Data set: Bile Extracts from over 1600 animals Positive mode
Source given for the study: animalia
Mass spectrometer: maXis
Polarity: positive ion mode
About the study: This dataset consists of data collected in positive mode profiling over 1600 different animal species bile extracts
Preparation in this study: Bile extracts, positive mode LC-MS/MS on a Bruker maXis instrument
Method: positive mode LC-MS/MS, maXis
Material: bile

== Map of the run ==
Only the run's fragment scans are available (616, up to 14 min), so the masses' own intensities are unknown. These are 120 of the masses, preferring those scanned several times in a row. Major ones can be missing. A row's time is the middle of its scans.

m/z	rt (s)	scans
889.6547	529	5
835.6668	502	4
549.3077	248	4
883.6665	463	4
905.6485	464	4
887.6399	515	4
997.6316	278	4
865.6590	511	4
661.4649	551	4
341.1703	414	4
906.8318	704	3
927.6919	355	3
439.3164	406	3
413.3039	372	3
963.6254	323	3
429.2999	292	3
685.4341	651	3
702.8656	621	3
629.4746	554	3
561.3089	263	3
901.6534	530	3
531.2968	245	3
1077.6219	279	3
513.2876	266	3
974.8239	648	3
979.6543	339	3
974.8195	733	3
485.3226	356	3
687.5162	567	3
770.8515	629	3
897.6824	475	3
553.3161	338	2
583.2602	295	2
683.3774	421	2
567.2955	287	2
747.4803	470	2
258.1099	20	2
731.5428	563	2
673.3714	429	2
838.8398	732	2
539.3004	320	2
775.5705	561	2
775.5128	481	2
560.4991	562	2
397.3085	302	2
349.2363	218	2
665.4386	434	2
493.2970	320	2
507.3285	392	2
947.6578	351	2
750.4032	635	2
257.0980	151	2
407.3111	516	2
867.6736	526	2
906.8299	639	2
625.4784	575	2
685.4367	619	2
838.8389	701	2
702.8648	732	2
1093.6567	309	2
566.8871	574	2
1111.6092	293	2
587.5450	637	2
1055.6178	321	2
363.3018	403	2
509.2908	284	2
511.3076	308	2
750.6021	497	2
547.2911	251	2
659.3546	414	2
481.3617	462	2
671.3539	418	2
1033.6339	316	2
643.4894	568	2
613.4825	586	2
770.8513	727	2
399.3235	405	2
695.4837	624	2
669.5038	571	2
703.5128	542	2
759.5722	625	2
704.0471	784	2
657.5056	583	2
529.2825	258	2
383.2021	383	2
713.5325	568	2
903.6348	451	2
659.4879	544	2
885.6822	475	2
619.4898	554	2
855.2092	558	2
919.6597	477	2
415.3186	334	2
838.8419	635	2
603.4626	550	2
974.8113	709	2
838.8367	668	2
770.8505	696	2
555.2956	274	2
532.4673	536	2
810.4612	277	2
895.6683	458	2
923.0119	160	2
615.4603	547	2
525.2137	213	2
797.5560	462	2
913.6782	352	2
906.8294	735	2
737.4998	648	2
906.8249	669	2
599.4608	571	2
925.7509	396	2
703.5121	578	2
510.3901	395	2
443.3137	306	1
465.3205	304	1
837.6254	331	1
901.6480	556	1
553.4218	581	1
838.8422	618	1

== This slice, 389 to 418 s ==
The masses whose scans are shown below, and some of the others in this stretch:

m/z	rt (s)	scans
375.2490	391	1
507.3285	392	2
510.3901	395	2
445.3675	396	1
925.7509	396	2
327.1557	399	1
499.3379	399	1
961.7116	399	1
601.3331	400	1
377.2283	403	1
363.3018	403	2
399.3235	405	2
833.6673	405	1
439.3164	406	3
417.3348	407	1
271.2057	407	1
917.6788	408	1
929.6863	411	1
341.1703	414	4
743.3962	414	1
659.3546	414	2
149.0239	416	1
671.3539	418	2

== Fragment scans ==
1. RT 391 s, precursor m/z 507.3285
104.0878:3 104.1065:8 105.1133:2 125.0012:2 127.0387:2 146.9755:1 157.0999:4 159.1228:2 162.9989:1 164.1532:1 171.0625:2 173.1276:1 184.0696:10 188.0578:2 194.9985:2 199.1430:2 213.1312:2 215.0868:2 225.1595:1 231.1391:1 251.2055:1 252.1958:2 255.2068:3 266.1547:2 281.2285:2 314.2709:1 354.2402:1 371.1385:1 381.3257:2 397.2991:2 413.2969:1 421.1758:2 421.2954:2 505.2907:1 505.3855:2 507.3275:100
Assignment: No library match. No confident formula. By mass alone: 105.1133 C3H13N4+, 104.1065 C5H14NO+. Often a marker: 104.1065 (choline); isomers are possible.

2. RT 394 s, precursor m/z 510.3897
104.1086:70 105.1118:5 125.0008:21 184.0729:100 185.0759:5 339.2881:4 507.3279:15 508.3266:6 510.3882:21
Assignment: Ion C26H57NO6P+, likely [M+H]+ of C26H56NO6P; structure open. A better scan would help confirm this. Confidence 0.82.

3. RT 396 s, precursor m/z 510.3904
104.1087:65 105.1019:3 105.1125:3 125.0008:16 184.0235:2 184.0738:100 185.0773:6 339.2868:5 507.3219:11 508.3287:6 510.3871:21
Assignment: Ion C26H57NO6P+, likely [M+H]+ of C26H56NO6P; structure open. A better scan would help confirm this. Confidence 0.91.

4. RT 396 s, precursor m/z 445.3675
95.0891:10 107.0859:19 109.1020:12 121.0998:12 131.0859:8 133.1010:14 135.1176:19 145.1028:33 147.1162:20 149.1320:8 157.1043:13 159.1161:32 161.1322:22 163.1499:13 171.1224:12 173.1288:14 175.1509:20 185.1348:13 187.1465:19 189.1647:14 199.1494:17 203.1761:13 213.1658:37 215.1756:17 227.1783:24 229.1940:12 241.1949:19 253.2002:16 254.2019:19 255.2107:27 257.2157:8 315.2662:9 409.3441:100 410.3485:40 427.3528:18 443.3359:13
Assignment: Ion formula C29H49O3+; adduct and structure open. Confidence 0.99.

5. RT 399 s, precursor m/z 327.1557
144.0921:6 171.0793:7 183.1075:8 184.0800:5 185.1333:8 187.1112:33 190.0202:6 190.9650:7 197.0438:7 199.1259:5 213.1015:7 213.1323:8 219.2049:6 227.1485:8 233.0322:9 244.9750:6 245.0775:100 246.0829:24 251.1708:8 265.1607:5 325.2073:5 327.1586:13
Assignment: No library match. Tentative formulas, best first: C16H27N2OS2+, score 0.11.

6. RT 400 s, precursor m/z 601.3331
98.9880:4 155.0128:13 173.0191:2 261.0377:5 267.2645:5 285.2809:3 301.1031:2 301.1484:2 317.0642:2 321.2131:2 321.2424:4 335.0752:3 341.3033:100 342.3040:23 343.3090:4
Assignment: Likely the lipid LPI 18:0 (C27H53O12P, [M+H]+). Confidence 0.76.

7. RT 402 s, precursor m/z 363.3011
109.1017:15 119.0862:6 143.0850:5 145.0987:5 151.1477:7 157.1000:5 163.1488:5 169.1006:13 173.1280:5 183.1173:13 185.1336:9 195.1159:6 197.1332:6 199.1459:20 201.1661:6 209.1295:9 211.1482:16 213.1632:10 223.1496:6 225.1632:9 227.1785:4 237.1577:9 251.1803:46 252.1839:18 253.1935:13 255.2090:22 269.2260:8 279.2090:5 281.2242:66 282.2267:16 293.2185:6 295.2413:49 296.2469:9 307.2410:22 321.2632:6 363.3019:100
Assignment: Tentative composition C27H39+. Confidence 0.70.

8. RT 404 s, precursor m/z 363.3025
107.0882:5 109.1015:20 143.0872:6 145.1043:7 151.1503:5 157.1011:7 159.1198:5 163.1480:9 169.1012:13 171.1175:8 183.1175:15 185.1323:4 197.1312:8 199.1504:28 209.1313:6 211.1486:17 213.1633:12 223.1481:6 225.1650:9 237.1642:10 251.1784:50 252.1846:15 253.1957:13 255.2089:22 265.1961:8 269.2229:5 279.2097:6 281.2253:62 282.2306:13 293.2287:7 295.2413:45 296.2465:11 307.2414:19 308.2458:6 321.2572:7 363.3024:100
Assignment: Tentative composition C27H39+. Confidence 0.70.

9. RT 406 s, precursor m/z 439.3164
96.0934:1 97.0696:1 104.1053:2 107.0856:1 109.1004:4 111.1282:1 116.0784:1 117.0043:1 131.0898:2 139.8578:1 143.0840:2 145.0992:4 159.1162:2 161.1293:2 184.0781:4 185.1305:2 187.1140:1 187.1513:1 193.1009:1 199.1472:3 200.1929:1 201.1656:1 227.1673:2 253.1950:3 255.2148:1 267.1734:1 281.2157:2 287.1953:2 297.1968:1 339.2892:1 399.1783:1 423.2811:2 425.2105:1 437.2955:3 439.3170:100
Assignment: Ion formula C29H43O3+; adduct and structure open. A better scan would help confirm this.

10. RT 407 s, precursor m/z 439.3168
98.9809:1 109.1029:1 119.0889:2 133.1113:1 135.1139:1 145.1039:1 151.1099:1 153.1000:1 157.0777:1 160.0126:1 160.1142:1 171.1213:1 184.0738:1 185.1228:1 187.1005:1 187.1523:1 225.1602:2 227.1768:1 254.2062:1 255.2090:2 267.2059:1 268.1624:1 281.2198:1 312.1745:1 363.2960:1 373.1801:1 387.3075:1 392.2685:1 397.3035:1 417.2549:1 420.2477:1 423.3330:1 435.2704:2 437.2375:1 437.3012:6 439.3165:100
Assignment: Tentative composition C29H43O3+. A better scan would help confirm this.

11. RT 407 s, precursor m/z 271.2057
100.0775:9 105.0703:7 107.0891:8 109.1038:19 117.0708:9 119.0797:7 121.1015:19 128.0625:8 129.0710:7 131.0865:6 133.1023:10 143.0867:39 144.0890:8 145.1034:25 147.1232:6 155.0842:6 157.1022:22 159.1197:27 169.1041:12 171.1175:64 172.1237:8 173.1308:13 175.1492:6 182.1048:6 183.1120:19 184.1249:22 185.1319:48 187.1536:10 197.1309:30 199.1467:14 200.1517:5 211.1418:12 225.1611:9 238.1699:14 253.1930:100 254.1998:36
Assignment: Ion formula C19H27O+; adduct and structure open. Confidence 1.00.

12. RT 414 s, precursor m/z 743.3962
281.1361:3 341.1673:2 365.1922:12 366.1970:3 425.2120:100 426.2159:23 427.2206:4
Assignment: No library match. No confident formula.

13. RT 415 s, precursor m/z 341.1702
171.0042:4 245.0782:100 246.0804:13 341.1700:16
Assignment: [M+Na]+ of C19H26O4; a weak lead is CCCCOC(=O)c1ccccc1C(=O)OC1(C)CCCCC1 or something close to it. Confidence 0.50.
Ranked candidates for C19H26O4 [M+Na]+:
CCCCOC(=O)c1ccccc1C(=O)OC1(C)CCCCC1 (42%)
CC(C)COC(=O)c1ccccc1C(=O)OC1(C)CCCCC1 (11%)
CCCCOC(=O)c1ccccc1C(=O)OC(C)C1CCCC1 (7%)
not listed (40%)

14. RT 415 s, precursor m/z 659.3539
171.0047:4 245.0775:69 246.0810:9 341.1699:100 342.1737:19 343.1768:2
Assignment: Appears at about the same time as scan 13, and together they fit one molecule, C19H26O4, as [M+Na]+ there and [2M+Na]+ here. That would make the ion C38H52NaO8+.

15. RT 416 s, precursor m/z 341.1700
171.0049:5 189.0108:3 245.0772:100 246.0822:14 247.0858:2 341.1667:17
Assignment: [M+Na]+ of C19H26O4; a weak lead is CCCCOC(=O)c1ccccc1C(=O)OC1(C)CCCCC1 or something close to it. Confidence 0.50.
Ranked candidates for C19H26O4 [M+Na]+:
CCCCOC(=O)c1ccccc1C(=O)OC1(C)CCCCC1 (42%)
CC(C)COC(=O)c1ccccc1C(=O)OC1(C)CCCCC1 (11%)
CCCCOC(=O)c1ccccc1C(=O)OC(C)C1CCCC1 (7%)
not listed (40%)

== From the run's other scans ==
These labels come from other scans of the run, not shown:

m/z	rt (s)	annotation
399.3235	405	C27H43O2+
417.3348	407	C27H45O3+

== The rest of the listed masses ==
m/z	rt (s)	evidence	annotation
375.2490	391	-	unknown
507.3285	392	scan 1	unknown
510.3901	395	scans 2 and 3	probably C26H56NO6P [M+H]+
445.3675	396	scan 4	C29H49O3+
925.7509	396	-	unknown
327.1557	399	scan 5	unknown
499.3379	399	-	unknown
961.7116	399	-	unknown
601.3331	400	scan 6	likely LPI 18:0, C27H53O12P [M+H]+
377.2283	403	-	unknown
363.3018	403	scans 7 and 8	tentatively C27H39+
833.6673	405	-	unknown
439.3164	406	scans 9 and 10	probably C29H43O3+
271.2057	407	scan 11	C19H27O+
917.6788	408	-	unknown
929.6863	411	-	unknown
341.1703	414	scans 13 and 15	tentatively CCCCOC(=O)c1ccccc1C(=O)OC1(C)CCCCC1 or an isomer, C19H26O4 [M+Na]+
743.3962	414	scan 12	unknown
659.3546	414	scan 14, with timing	probably [2M+Na]+ of the molecule that gives 341.1703 (tentatively CCCCOC(=O)c1ccccc1C(=O)OC1(C)CCCCC1 or an isomer)
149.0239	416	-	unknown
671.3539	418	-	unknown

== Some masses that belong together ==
- At 414 s, 2 masses probably come from one molecule, tentatively CCCCOC(=O)c1ccccc1C(=O)OC1(C)CCCCC1 or an isomer (C19H26O4): 341.1703 [M+Na]+ and 659.3546 [2M+Na]+.